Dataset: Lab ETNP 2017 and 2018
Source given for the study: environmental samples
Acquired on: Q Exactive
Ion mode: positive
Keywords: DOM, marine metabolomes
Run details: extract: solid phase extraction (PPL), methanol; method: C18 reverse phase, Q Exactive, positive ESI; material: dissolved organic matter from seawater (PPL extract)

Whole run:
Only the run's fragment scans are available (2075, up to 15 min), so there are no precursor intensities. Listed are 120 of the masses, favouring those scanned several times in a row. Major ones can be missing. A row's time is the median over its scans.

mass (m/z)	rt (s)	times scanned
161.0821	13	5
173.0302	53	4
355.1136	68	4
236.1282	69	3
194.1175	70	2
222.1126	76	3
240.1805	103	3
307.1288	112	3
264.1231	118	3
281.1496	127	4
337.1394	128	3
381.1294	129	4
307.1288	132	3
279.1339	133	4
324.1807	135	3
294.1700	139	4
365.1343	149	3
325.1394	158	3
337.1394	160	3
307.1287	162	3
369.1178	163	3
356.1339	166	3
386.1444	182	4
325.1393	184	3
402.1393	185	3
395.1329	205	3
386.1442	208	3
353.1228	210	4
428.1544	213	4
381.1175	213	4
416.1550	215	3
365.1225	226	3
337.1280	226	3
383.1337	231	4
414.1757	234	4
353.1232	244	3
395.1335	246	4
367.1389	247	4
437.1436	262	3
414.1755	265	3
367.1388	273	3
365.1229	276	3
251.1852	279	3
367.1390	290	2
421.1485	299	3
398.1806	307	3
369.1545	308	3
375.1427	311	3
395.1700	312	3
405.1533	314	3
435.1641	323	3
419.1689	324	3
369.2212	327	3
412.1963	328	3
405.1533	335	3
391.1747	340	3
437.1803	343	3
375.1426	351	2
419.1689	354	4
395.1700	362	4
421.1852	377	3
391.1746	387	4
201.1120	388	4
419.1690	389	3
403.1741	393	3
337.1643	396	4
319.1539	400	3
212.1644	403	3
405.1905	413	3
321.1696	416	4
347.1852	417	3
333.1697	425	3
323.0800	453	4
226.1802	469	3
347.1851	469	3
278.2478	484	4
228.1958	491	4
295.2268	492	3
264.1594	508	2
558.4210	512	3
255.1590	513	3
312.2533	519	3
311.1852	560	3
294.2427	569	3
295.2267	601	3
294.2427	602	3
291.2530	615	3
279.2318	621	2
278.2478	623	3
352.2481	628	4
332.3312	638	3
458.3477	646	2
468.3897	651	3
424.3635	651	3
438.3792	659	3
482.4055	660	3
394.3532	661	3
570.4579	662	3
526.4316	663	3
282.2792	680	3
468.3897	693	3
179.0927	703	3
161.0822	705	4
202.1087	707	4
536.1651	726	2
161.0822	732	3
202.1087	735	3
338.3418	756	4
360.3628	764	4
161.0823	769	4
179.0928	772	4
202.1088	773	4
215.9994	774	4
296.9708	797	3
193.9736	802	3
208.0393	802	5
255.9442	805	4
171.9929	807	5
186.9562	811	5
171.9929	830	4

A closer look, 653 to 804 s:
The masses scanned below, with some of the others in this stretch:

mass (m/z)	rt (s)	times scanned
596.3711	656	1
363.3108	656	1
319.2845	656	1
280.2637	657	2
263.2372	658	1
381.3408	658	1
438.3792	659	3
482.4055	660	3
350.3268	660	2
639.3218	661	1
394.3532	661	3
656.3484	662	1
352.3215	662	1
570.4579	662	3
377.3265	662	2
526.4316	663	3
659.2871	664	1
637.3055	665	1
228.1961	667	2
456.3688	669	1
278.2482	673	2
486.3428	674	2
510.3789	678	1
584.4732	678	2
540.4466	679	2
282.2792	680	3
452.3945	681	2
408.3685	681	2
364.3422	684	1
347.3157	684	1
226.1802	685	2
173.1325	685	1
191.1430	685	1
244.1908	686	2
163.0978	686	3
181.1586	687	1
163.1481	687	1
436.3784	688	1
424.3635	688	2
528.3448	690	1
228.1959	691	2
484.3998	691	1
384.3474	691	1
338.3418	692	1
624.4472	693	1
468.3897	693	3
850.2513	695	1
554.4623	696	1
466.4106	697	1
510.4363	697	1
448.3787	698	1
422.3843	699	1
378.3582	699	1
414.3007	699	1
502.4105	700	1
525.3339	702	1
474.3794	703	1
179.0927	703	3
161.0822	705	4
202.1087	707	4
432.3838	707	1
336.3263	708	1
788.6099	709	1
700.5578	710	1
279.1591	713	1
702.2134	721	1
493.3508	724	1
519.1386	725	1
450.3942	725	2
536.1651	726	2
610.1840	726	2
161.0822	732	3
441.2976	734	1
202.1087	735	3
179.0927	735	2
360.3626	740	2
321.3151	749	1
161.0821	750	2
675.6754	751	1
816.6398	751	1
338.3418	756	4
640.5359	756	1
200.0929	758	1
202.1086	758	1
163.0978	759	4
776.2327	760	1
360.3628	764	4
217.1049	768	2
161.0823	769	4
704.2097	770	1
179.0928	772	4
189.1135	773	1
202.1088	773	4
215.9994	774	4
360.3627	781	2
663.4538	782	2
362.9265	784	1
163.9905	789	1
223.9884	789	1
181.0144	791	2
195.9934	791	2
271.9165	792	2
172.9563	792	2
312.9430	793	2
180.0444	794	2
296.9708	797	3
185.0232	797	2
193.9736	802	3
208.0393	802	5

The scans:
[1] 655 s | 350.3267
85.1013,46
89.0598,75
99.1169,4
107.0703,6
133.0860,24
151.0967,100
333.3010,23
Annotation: [M+NH4]+ of C19H40O4; a weak lead is 2-[2-(2-tridecoxyethoxy)ethoxy]ethanol, CCCCCCCCCCCCCOCCOCCOCCO or something close to it. Likely class: Organooxygen compounds.
Assigned peaks: 85.1013 C6H13+; 99.1169 C7H15+; 107.0703 C4H11O3+; 151.0967 C6H15O4+; 333.3010 C19H41O4+ (NH3 lost)

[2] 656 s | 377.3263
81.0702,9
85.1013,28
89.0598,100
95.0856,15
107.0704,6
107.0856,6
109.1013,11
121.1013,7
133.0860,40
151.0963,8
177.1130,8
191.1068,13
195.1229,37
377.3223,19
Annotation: [M+H]+ of C21H44O5; a weak lead is 2-[2-[2-(2-tridecoxyethoxy)ethoxy]ethoxy]ethanol, CCCCCCCCCCCCCOCCOCCOCCOCCO or something close to it.
Assigned peaks: 81.0702 C6H9+; 85.1013 C6H13+; 95.0856 C7H11+; 107.0704 C4H11O3+; 107.0856 C8H11+; 109.1013 C8H13+; 121.1013 C9H13+; 151.0963 C6H15O4+; 195.1229 C8H19O5+; 377.3223 C21H45O5+ precursor

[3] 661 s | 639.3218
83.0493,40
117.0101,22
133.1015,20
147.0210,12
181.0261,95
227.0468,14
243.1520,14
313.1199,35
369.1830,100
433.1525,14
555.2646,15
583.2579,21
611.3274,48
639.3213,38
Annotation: Precursor loses CO to 611.3274, C4H8 to 583.2579. Low-mass fragments fit 133.1015 C10H13+, 83.0493 C5H7O+. No confident formula. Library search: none.

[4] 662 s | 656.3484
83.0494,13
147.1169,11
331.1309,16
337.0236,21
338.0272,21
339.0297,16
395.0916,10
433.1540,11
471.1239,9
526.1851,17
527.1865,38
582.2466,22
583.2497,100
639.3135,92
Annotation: Low-mass fragments fit 147.1169 C11H15+, 83.0494 C5H7O+. No confident formula. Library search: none.

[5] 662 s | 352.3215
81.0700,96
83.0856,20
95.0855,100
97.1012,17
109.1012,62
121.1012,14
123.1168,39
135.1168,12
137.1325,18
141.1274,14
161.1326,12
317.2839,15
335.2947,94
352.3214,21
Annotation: A weak lead: FA 22:3, C22H38O2, [M+NH4]+.
Assigned peaks: 81.0700 C6H9+; 83.0856 C6H11+; 95.0855 C7H11+; 97.1012 C7H13+; 109.1012 C8H13+; 121.1012 C9H13+; 123.1168 C9H15+; 135.1168 C10H15+; 137.1325 C10H17+; 141.1274 C9H17O+; 161.1326 C12H17+; 317.2839 C22H37O+ (H2O + NH3 lost); 335.2947 C22H39O2+ (NH3 lost); 352.3214 C22H42NO2+ precursor

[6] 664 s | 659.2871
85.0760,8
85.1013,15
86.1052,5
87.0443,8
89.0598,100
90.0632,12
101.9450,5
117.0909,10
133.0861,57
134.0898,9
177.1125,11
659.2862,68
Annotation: Tentatively CC(C)(C)c1ccc(OP2(=O)OCC3(CO2)COP(=O)(Oc2ccc(C(C)(C)C)cc2C(C)(C)C)OC3)c(C(C)(C)C)c1 (C33H50O8P2, [M+Na]+). Another ion of the same compound would help confirm this.
Assigned peaks: 85.1013 C6H13+; 87.0443 C4H7O2+; 117.0909 C6H13O2+; 659.2862 C33H50NaO8P2+ precursor

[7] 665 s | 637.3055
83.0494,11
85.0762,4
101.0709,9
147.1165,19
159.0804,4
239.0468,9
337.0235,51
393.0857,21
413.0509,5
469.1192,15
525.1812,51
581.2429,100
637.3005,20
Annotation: Comes out with scan 6, and the two masses fit one molecule, C33H50O8P2, as [M+Na]+ there and [M+H]+ here. Tentatively CC(C)(C)c1ccc(OP2(=O)OCC3(CO2)COP(=O)(Oc2ccc(C(C)(C)C)cc2C(C)(C)C)OC3)c(C(C)(C)C)c1 (C33H50O8P2, [M+H]+).
Assigned peaks: 83.0494 C5H7O+; 147.1165 C11H15+; 159.0804 C11H11O+; 239.0468 C11H12O4P+; 337.0235 C11H15O8P2+; 393.0857 C15H23O8P2+; 469.1192 C21H27O8P2+; 525.1812 C25H35O8P2+; 581.2429 C29H43O8P2+ (C4H8 lost); 637.3005 C33H51O8P2+ precursor
Candidates for C33H50O8P2 [M+H]+, with the chance of each: CC(C)(C)c1ccc(OP2(=O)OCC3(CO2)COP(=O)(Oc2ccc(C(C)(C)C)cc2C(C)(C)C)OC3)c(C(C)(C)C)c1, p=0.64; other, p=0.36

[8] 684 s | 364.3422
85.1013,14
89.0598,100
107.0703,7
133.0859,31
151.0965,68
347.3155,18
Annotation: [M+NH4]+ of C20H42O4; a weak lead is 2-[2-(2-tetradecoxyethoxy)ethoxy]ethanol, CCCCCCCCCCCCCCOCCOCCOCCO or something close to it.
Assigned peaks: 85.1013 C6H13+; 107.0703 C4H11O3+; 151.0965 C6H15O4+; 347.3155 C20H43O4+ (NH3 lost)

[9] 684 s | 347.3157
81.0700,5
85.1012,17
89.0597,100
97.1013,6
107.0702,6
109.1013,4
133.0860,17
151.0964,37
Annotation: Appears at about the same time as scan 8, and together they fit one molecule, C20H42O4, as [M+NH4]+ there and [M+H]+ here. The ion is then C20H43O4+.
Assigned peaks: 81.0700 C6H9+; 85.1012 C6H13+; 97.1013 C7H13+; 107.0702 C4H11O3+; 109.1013 C8H13+; 151.0964 C6H15O4+

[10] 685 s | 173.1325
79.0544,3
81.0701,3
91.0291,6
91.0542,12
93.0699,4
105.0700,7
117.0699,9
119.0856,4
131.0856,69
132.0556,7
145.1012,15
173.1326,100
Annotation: Ion formula C13H17+; adduct and structure open.
Assigned peaks: 79.0544 C6H7+ (C7H10 lost); 81.0701 C6H9+ (C7H8 lost); 91.0542 C7H7+ (C6H10 lost); 93.0699 C7H9+ (C6H8 lost); 105.0700 C8H9+ (C5H8 lost); 117.0699 C9H9+ (C4H8 lost); 119.0856 C9H11+ (C4H6 lost); 131.0856 C10H11+ (C3H6 lost); 145.1012 C11H13+ (C2H4 lost); 173.1326 C13H17+ precursor

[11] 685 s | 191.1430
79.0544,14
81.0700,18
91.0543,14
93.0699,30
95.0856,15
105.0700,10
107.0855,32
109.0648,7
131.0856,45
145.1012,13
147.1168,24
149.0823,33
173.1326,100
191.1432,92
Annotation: Ion formula C13H19O+; adduct and structure open.
Assigned peaks: 79.0544 C6H7+; 81.0700 C6H9+; 91.0543 C7H7+; 93.0699 C7H9+ (C6H10O lost); 95.0856 C7H11+ (C6H8O lost); 105.0700 C8H9+ (C5H10O lost); 107.0855 C8H11+ (C5H8O lost); 109.0648 C7H9O+ (C6H10 lost); 131.0856 C10H11+ (C3H8O lost); 145.1012 C11H13+ (C2H6O lost); 147.1168 C11H15+ (C2H4O lost); 173.1326 C13H17+ (H2O lost); 191.1432 C13H19O+ precursor

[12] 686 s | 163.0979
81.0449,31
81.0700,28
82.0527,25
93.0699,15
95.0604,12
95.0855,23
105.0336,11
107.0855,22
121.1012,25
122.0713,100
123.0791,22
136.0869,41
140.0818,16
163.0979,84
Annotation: Ion formula C8H11N4+; adduct and structure open.
Assigned peaks: 81.0449 C4H5N2+ (C4H6N2 lost); 81.0700 C6H9+ (C2H2N4 lost); 95.0604 C5H7N2+ (C3H4N2 lost); 122.0713 C6H8N3+ (C2H3N lost); 123.0791 C6H9N3+•; 136.0869 C7H10N3+ (HCN lost); 163.0979 C8H11N4+ precursor

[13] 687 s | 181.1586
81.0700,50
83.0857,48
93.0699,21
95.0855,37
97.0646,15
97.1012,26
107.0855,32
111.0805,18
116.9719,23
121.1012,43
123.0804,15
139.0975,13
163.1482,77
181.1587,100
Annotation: Ion formula C12H21O+; adduct and structure open.
Assigned peaks: 81.0700 C6H9+; 83.0857 C6H11+ (C6H10O lost); 93.0699 C7H9+ (C5H12O lost); 95.0855 C7H11+ (C5H10O lost); 97.0646 C6H9O+ (C6H12 lost); 97.1012 C7H13+ (C5H8O lost); 107.0855 C8H11+ (C4H10O lost); 111.0805 C7H11O+ (C5H10 lost); 121.1012 C9H13+ (C3H8O lost); 123.0804 C8H11O+ (C4H10 lost); 163.1482 C12H19+ (H2O lost); 181.1587 C12H21O+ precursor

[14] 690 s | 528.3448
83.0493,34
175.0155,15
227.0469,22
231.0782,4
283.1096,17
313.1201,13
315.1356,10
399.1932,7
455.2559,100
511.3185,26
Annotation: Likely formula C28H47O6P ([M+NH4]+, ion C28H51NO6P+).
Assigned peaks: 83.0493 C5H7O+; 175.0155 C6H8O4P+; 227.0469 C10H12O4P+; 231.0782 C10H16O4P+; 283.1096 C14H20O4P+; 313.1201 C15H22O5P+; 315.1356 C15H24O5P+; 399.1932 C20H32O6P+; 455.2559 C24H40O6P+ (C4H11N lost); 511.3185 C28H48O6P+ (NH3 lost)

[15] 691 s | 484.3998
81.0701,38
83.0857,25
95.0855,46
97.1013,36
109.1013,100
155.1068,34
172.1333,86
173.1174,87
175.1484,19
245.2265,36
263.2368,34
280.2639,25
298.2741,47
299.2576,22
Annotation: Tentative composition C28H54NO5+.
Assigned peaks: 81.0701 C6H9+; 83.0857 C6H11+; 95.0855 C7H11+; 97.1013 C7H13+; 109.1013 C8H13+; 155.1068 C9H15O2+; 172.1333 C9H18NO2+; 173.1174 C9H17O3+; 175.1484 C13H19+; 245.2265 C18H29+; 263.2368 C18H31O+; 280.2639 C18H34NO+; 298.2741 C18H36NO2+; 299.2576 C18H35O3+

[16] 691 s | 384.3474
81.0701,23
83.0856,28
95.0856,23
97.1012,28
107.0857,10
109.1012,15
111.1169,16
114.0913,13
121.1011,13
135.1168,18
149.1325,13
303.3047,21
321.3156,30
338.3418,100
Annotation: Likely formula C23H45NO3 ([M+H]+, ion C23H46NO3+).
Assigned peaks: 81.0701 C6H9+; 83.0856 C6H11+; 95.0856 C7H11+; 97.1012 C7H13+; 107.0857 C8H11+; 109.1012 C8H13+; 111.1169 C8H15+; 114.0913 C6H12NO+; 121.1011 C9H13+; 135.1168 C10H15+; 149.1325 C11H17+; 303.3047 C22H39+; 321.3156 C22H41O+ (CH5NO2 lost); 338.3418 C22H44NO+ (CH2O2 lost)
Candidates for C23H45NO3 [M+H]+, with the chance of each: 23-amino-23-oxotricosanoic acid, NC(=O)CCCCCCCCCCCCCCCCCCCCCC(=O)O, p=0.14; other, p=0.86

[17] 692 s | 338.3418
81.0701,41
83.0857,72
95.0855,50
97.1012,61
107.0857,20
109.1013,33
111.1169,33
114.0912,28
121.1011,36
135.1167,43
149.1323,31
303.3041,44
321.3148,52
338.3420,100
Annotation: Ion formula C22H44NO+; adduct and structure open.
Assigned peaks: 81.0701 C6H9+; 83.0857 C6H11+; 95.0855 C7H11+; 97.1012 C7H13+; 107.0857 C8H11+; 109.1013 C8H13+; 111.1169 C8H15+; 114.0912 C6H12NO+; 121.1011 C9H13+; 135.1167 C10H15+; 149.1323 C11H17+; 303.3041 C22H39+ (H2O + NH3 lost); 321.3148 C22H41O+ (NH3 lost); 338.3420 C22H44NO+ precursor

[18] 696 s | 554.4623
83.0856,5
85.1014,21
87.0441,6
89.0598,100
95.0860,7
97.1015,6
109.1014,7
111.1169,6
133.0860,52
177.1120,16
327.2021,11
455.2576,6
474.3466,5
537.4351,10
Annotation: Likely formula C29H60O8 ([M+NH4]+, ion C29H64NO8+). Likely class: Organooxygen compounds.
Assigned peaks: 83.0856 C6H11+; 85.1014 C6H13+; 87.0441 C4H7O2+; 95.0860 C7H11+; 97.1015 C7H13+; 109.1014 C8H13+; 111.1169 C8H15+; 327.2021 C14H31O8+; 537.4351 C29H61O8+ (NH3 lost)
Candidates for C29H60O8 [M+NH4]+, with the chance of each: CCCCCCCCCCCCCCCOCCOCCOCCOCCOCCOCCOCCO, p=0.48; other, p=0.52

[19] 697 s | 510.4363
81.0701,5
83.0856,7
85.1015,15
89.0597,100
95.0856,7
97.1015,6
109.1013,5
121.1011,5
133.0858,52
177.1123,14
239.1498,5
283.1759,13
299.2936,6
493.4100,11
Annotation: Likely formula C27H56O7 ([M+NH4]+, ion C27H60NO7+).
Assigned peaks: 81.0701 C6H9+; 83.0856 C6H11+; 85.1015 C6H13+; 95.0856 C7H11+; 97.1015 C7H13+; 109.1013 C8H13+; 121.1011 C9H13+; 239.1498 C10H23O6+; 283.1759 C12H27O7+; 493.4100 C27H57O7+ (NH3 lost)
Candidates for C27H56O7 [M+NH4]+, with the chance of each: CCCCCCCCCCCCCCCOCCOCCOCCOCCOCCOCCO, p=0.50; other, p=0.50

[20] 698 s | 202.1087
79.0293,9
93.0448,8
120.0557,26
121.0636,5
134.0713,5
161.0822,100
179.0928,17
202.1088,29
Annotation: Ion formula C10H12N5+; adduct and structure open.
Assigned peaks: 79.0293 C4H3N2+; 93.0448 C5H5N2+; 120.0557 C6H6N3+ (C4H6N2 lost); 134.0713 C7H8N3+ (C3H4N2 lost); 161.0822 C8H9N4+ (C2H3N lost); 202.1088 C10H12N5+ precursor

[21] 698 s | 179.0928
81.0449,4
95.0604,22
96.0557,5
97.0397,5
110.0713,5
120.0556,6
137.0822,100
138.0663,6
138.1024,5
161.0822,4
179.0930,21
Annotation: Ion formula C8H11N4O+; adduct and structure open.
Assigned peaks: 81.0449 C4H5N2+ (C4H6N2O lost); 95.0604 C5H7N2+ (C3H4N2O lost); 96.0557 C4H6N3+ (C4H5NO lost); 97.0397 C4H5N2O+ (C4H6N2 lost); 110.0713 C5H8N3+ (C3H3NO lost); 120.0556 C6H6N3+ (C2H5NO lost); 137.0822 C6H9N4+ (C2H2O lost); 138.0663 C6H8N3O+ (C2H3N lost); 161.0822 C8H9N4+ (H2O lost); 179.0930 C8H11N4O+ precursor

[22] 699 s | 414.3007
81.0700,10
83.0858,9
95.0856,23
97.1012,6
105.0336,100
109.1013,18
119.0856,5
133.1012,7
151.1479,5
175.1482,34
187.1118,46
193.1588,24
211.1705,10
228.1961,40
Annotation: Ion formula C26H40NO3+; adduct and structure open.
Assigned peaks: 81.0700 C6H9+; 83.0858 C6H11+; 95.0856 C7H11+; 97.1012 C7H13+; 105.0336 C7H5O+; 109.1013 C8H13+; 119.0856 C9H11+; 133.1012 C10H13+; 151.1479 C11H19+; 175.1482 C13H19+; 187.1118 C13H15O+; 193.1588 C13H21O+; 228.1961 C13H26NO2+

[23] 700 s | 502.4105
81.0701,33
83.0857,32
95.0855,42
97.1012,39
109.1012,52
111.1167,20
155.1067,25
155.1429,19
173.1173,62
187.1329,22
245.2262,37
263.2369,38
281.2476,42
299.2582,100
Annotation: Ion formula C28H56NO6+; adduct and structure open.
Assigned peaks: 81.0701 C6H9+; 83.0857 C6H11+; 95.0855 C7H11+; 97.1012 C7H13+; 109.1012 C8H13+; 111.1167 C8H15+; 155.1067 C9H15O2+; 155.1429 C10H19O+; 173.1173 C9H17O3+; 187.1329 C10H19O3+; 245.2262 C18H29+; 263.2369 C18H31O+; 281.2476 C18H33O2+; 299.2582 C18H35O3+

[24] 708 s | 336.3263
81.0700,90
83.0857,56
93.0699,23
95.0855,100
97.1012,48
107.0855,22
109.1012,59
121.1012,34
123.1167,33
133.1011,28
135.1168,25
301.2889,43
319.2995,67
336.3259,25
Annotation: Likely formula C22H41NO ([M+H]+, ion C22H42NO+).
Assigned peaks: 81.0700 C6H9+; 83.0857 C6H11+; 93.0699 C7H9+; 95.0855 C7H11+; 97.1012 C7H13+; 107.0855 C8H11+; 109.1012 C8H13+; 121.1012 C9H13+; 123.1167 C9H15+; 133.1011 C10H13+; 135.1168 C10H15+; 301.2889 C22H37+ (H2O + NH3 lost); 319.2995 C22H39O+ (NH3 lost); 336.3259 C22H42NO+ precursor

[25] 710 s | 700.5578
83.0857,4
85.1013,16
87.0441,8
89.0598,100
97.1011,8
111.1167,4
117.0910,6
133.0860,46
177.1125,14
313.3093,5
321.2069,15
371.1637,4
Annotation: Likely formula C36H74O11 ([M+NH4]+, ion C36H78NO11+).
Assigned peaks: 83.0857 C6H11+; 85.1013 C6H13+; 87.0441 C4H7O2+; 89.0598 C4H9O2+; 97.1011 C7H13+; 111.1167 C8H15+; 117.0910 C6H13O2+; 133.0860 C6H13O3+; 177.1125 C8H17O4+; 313.3093 C20H41O2+; 321.2069 C19H29O4+
Candidates for C36H74O11 [M+NH4]+, with the chance of each: CCCCCCCCCCCCCCCCOCCOCCOCCOCCOCCOCCOCCOCCOCCOCCO, p=0.50; other, p=0.50

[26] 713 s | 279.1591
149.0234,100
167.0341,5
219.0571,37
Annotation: [M+H]+ of C16H22O4; probably Dibutyl phthalate, CCCCOC(=O)c1ccccc1C(=O)OCCCC or a near isomer. Likely class: Benzene and substituted derivatives.
Assigned peaks: 149.0234 C8H5O3+; 167.0341 C8H7O4+

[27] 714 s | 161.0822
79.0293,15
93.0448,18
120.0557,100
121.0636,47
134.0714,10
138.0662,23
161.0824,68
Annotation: Ion formula C8H9N4+; adduct and structure open.
Assigned peaks: 79.0293 C4H3N2+ (C4H6N2 lost); 93.0448 C5H5N2+ (C3H4N2 lost); 120.0557 C6H6N3+ (C2H3N lost); 121.0636 C6H7N3+•; 134.0714 C7H8N3+ (HCN lost); 161.0824 C8H9N4+ precursor

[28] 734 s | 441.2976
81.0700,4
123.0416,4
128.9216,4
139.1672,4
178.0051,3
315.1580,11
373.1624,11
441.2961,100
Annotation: Tentative composition C26H42NaO4+.

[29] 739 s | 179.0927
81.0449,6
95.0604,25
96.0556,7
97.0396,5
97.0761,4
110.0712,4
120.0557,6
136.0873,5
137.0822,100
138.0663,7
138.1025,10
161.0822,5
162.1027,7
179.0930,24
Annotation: Ion formula C8H11N4O+; adduct and structure open.
Assigned peaks: 81.0449 C4H5N2+ (C4H6N2O lost); 95.0604 C5H7N2+ (C3H4N2O lost); 96.0556 C4H6N3+ (C4H5NO lost); 97.0396 C4H5N2O+ (C4H6N2 lost); 97.0761 C5H9N2+ (C3H2N2O lost); 110.0712 C5H8N3+ (C3H3NO lost); 120.0557 C6H6N3+ (C2H5NO lost); 136.0873 C7H10N3+ (HNCO lost); 137.0822 C6H9N4+ (C2H2O lost); 138.0663 C6H8N3O+ (C2H3N lost); 161.0822 C8H9N4+ (H2O lost); 179.0930 C8H11N4O+ precursor

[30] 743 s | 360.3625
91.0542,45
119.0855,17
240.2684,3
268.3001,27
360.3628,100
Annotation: Ion formula C25H46N+; adduct and structure open.
Assigned peaks: 91.0542 C7H7+; 119.0855 C9H11+; 240.2684 C16H34N+; 268.3001 C18H38N+ (C7H8 lost); 360.3628 C25H46N+ precursor

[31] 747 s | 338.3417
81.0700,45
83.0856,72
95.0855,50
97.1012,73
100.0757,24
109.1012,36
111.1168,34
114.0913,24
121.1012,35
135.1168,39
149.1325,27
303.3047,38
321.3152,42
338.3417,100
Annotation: Ion formula C22H44NO+; adduct and structure open. Likely class: Fatty Acyls. Possibly formed in the source.
Assigned peaks: 81.0700 C6H9+; 83.0856 C6H11+; 95.0855 C7H11+; 97.1012 C7H13+; 100.0757 C5H10NO+; 109.1012 C8H13+; 111.1168 C8H15+; 114.0913 C6H12NO+; 121.1012 C9H13+; 135.1168 C10H15+; 149.1325 C11H17+; 303.3047 C22H39+ (H2O + NH3 lost); 321.3152 C22H41O+ (NH3 lost); 338.3417 C22H44NO+ precursor

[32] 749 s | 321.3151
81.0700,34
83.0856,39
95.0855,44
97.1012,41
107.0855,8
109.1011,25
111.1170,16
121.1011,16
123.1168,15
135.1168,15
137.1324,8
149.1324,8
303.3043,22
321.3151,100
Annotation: Ion formula C22H41O+; adduct and structure open. Possibly formed in the source.
Assigned peaks: 81.0700 C6H9+; 83.0856 C6H11+; 95.0855 C7H11+; 97.1012 C7H13+; 107.0855 C8H11+; 109.1011 C8H13+; 111.1170 C8H15+; 121.1011 C9H13+; 123.1168 C9H15+; 135.1168 C10H15+; 137.1324 C10H17+; 149.1324 C11H17+; 303.3043 C22H39+ (H2O lost); 321.3151 C22H41O+ precursor

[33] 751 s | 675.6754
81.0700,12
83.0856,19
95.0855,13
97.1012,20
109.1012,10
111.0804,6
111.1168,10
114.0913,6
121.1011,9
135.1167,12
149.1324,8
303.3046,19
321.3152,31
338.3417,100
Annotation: Ion formula C44H87N2O2+; adduct and structure open.
Assigned peaks: 81.0700 C6H9+; 83.0856 C6H11+; 95.0855 C7H11+; 97.1012 C7H13+; 109.1012 C8H13+; 111.0804 C7H11O+; 111.1168 C8H15+; 114.0913 C6H12NO+; 121.1011 C9H13+; 135.1167 C10H15+; 149.1324 C11H17+; 303.3046 C22H39+; 321.3152 C22H41O+; 338.3417 C22H44NO+

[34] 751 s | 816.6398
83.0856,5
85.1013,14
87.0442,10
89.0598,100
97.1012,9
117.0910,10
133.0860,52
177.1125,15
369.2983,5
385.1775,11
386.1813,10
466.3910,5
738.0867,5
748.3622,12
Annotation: Likely formula C42H86O13 ([M+NH4]+, ion C42H90NO13+). Likely class: Organooxygen compounds.
Assigned peaks: 83.0856 C6H11+; 85.1013 C6H13+; 87.0442 C4H7O2+; 89.0598 C4H9O2+; 97.1012 C7H13+; 117.0910 C6H13O2+; 133.0860 C6H13O3+; 177.1125 C8H17O4+

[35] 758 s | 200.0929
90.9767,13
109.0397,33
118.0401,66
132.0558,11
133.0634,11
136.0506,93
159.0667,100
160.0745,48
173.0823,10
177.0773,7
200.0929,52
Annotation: Ion formula C10H10N5+; adduct and structure open.
Assigned peaks: 118.0401 C6H4N3+ (C4H6N2 lost); 132.0558 C7H6N3+ (C3H4N2 lost); 133.0634 C7H7N3+•; 159.0667 C8H7N4+ (C2H3N lost); 160.0745 C8H8N4+•; 173.0823 C9H9N4+ (HCN lost); 200.0929 C10H10N5+ precursor

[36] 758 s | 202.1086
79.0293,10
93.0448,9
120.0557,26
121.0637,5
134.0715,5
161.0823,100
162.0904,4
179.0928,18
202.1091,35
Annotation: Ion formula C10H12N5+; adduct and structure open.
Assigned peaks: 79.0293 C4H3N2+; 93.0448 C5H5N2+; 120.0557 C6H6N3+ (C4H6N2 lost); 134.0715 C7H8N3+ (C3H4N2 lost); 161.0823 C8H9N4+ (C2H3N lost); 202.1091 C10H12N5+ precursor

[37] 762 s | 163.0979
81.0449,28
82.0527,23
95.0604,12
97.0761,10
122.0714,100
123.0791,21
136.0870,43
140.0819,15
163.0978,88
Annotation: Ion formula C8H11N4+; adduct and structure open.
Assigned peaks: 81.0449 C4H5N2+ (C4H6N2 lost); 95.0604 C5H7N2+ (C3H4N2 lost); 97.0761 C5H9N2+ (C3H2N2 lost); 122.0714 C6H8N3+ (C2H3N lost); 123.0791 C6H9N3+•; 136.0870 C7H10N3+ (HCN lost); 163.0978 C8H11N4+ precursor

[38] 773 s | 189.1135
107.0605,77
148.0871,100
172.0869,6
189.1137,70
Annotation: Ion formula C10H13N4+; adduct and structure open.
Assigned peaks: 107.0605 C6H7N2+ (C4H6N2 lost); 148.0871 C8H10N3+ (C2H3N lost); 172.0869 C10H10N3+ (NH3 lost); 189.1137 C10H13N4+ precursor

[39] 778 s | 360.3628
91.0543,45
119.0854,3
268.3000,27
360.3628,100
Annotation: Cetalkonium, CCCCCCCCCCCCCCCC[N+](C)(C)Cc1ccccc1 or a close isomer (C25H46N, [M]+). Likely class: Benzene and substituted derivatives.
Assigned peaks: 91.0543 C7H7+; 119.0854 C9H11+; 268.3000 C18H38N+ (C7H8 lost); 360.3628 C25H46N+ precursor

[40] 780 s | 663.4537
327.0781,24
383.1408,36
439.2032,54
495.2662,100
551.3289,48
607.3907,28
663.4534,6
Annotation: Neutral formula C42H63O4P ([M+H]+); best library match Tris(2,4-di-tert-butylphenyl)phosphate, SMILES CC(C)(C)c1ccc(OP(=O)(Oc2ccc(C(C)(C)C)cc2C(C)(C)C)Oc2ccc(C(C)(C)C)cc2C(C)(C)C)c(C(C)(C)C)c1.
Assigned peaks: 383.1408 C22H24O4P+; 439.2032 C26H32O4P+; 495.2662 C30H40O4P+; 551.3289 C34H48O4P+; 607.3907 C38H56O4P+ (C4H8 lost); 663.4534 C42H64O4P+ precursor

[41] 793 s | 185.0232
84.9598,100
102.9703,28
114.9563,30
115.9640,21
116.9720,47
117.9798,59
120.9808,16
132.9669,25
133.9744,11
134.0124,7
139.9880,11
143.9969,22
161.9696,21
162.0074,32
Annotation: Reads as inorganic or metal-containing ion.

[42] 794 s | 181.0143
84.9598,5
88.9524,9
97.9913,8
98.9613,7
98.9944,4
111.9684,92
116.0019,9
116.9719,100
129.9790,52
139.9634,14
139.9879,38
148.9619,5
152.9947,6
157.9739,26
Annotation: Reads as inorganic or metal-containing ion.

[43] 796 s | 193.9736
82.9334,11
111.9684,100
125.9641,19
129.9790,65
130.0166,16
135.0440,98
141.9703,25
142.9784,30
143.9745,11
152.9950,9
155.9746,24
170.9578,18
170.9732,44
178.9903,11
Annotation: Reads as inorganic or metal-containing ion.

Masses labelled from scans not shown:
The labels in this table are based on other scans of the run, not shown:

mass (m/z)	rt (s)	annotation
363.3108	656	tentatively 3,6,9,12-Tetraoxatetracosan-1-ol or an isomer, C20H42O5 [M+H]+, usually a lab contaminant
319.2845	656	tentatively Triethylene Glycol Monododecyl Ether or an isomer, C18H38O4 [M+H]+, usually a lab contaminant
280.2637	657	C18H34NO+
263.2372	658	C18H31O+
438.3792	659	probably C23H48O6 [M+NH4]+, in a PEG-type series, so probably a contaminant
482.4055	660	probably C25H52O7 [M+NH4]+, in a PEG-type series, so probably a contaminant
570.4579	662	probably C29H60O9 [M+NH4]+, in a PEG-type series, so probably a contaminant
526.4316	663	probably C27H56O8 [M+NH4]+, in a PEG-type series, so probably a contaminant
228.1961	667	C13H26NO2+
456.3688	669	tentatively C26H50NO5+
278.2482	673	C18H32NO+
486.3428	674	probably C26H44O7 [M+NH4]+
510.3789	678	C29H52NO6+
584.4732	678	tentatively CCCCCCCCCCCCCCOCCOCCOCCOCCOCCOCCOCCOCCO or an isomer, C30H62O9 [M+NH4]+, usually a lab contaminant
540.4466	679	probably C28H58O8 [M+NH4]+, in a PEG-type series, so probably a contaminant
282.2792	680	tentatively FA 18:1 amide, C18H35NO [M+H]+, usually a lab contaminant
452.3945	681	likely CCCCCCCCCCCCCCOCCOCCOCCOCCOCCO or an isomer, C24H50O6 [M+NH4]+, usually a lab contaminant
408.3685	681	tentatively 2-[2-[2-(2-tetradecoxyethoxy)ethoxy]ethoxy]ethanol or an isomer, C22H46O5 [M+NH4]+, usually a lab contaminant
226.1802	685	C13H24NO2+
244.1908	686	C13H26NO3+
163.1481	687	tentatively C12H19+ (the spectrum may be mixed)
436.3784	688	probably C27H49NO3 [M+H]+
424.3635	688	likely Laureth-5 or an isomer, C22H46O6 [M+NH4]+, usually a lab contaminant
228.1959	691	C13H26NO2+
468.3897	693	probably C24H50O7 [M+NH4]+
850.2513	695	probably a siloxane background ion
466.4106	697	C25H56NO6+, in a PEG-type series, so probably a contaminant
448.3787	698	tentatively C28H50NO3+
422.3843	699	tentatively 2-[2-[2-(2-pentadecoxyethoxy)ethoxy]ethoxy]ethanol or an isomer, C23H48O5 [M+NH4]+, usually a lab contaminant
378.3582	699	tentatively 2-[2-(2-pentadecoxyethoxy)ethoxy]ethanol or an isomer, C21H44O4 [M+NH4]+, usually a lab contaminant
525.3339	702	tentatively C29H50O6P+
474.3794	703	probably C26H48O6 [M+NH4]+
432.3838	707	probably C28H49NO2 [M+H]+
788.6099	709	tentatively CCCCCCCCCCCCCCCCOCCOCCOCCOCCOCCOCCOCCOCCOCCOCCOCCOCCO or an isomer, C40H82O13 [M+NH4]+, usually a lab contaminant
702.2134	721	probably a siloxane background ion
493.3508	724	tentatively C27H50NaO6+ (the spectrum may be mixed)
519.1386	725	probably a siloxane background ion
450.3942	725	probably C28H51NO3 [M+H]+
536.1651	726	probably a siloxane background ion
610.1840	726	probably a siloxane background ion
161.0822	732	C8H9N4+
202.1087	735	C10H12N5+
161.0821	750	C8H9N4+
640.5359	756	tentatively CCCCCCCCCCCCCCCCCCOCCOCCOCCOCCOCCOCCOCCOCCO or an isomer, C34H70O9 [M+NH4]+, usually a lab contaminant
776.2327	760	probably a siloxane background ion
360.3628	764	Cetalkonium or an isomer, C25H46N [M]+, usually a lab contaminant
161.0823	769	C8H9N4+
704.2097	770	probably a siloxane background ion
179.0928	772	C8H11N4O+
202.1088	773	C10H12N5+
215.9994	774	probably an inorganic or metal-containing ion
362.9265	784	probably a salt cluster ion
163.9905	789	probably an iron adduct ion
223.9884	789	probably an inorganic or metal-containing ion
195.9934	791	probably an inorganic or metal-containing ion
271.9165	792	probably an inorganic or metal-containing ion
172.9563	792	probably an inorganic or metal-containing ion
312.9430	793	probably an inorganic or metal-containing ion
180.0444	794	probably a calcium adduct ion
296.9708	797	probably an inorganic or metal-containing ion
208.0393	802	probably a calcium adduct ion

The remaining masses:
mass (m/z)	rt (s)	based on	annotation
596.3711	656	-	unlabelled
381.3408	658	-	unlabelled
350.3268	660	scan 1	tentatively 2-[2-(2-tridecoxyethoxy)ethoxy]ethanol or an isomer, C19H40O4 [M+NH4]+, usually a lab contaminant
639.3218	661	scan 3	unlabelled
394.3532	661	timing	probably [M+NH4]+ of the molecule that gives 377.3265 (C21H44O5), usually a lab contaminant
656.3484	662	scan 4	unlabelled
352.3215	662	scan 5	tentatively FA 22:3, C22H38O2 [M+NH4]+
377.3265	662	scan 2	tentatively 2-[2-[2-(2-tridecoxyethoxy)ethoxy]ethoxy]ethanol or an isomer, C21H44O5 [M+H]+, usually a lab contaminant
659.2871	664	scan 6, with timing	probably [M+Na]+ of the molecule that gives 637.3055 (C33H50O8P2), usually a lab contaminant
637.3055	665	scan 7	tentatively CC(C)(C)c1ccc(OP2(=O)OCC3(CO2)COP(=O)(Oc2ccc(C(C)(C)C)cc2C(C)(C)C)OC3)c(C(C)(C)C)c1, C33H50O8P2 [M+H]+, usually a lab contaminant
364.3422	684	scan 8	tentatively 2-[2-(2-tetradecoxyethoxy)ethoxy]ethanol or an isomer, C20H42O4 [M+NH4]+, usually a lab contaminant
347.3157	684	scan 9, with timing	probably [M+H]+ of the molecule that gives 364.3422 (tentatively 2-[2-(2-tetradecoxyethoxy)ethoxy]ethanol or an isomer), usually a lab contaminant
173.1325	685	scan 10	C13H17+
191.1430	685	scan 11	C13H19O+
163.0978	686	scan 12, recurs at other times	C8H11N4+ (perhaps background, or a peak's tail)
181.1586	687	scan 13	C12H21O+
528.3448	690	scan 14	probably C28H47O6P [M+NH4]+
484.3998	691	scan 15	tentatively C28H54NO5+
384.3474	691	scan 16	probably C23H45NO3 [M+H]+
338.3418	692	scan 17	C22H44NO+
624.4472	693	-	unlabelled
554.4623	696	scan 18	probably C29H60O8 [M+NH4]+, in a PEG-type series, so probably a contaminant
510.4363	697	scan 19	probably C27H56O7 [M+NH4]+, in a PEG-type series, so probably a contaminant
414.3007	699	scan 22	C26H40NO3+
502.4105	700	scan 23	C28H56NO6+
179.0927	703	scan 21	C8H11N4O+
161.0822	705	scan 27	C8H9N4+
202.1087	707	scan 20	C10H12N5+
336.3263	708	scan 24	probably C22H41NO [M+H]+
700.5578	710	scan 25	probably C36H74O11 [M+NH4]+
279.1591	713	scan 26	likely Dibutyl phthalate or an isomer, C16H22O4 [M+H]+, usually a lab contaminant
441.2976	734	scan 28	tentatively C26H42NaO4+
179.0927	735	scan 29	C8H11N4O+
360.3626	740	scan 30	C25H46N+
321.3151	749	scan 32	C22H41O+
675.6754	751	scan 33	C44H87N2O2+
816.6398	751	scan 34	probably C42H86O13 [M+NH4]+
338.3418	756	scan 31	C22H44NO+
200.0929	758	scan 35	C10H10N5+
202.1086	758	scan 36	C10H12N5+
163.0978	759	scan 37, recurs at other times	C8H11N4+ (perhaps background, or a peak's tail)
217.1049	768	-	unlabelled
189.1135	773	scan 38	C10H13N4+
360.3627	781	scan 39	Cetalkonium or an isomer, C25H46N [M]+, usually a lab contaminant
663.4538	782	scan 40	putatively Tris(2,4-di-tert-butylphenyl)phosphate, C42H63O4P [M+H]+, usually a lab contaminant
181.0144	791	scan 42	probably an inorganic or metal-containing ion
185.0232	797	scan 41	probably an inorganic or metal-containing ion
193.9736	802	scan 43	probably an inorganic or metal-containing ion

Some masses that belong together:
- At 662 s, 2 masses probably come from one molecule, tentatively 2-[2-[2-(2-tridecoxyethoxy)ethoxy]ethoxy]ethanol or an isomer (C21H44O5), usually a lab contaminant: 377.3265 [M+H]+ and 394.3532 [M+NH4]+.
- At 665 s, 2 masses probably come from one molecule, tentatively CC(C)(C)c1ccc(OP2(=O)OCC3(CO2)COP(=O)(Oc2ccc(C(C)(C)C)cc2C(C)(C)C)OC3)c(C(C)(C)C)c1 (C33H50O8P2), usually a lab contaminant: 637.3055 [M+H]+ and 659.2871 [M+Na]+.
- At 684 s, 2 masses probably come from one molecule, tentatively 2-[2-(2-tetradecoxyethoxy)ethoxy]ethanol or an isomer (C20H42O4), usually a lab contaminant: 364.3422 [M+NH4]+ and 347.3157 [M+H]+.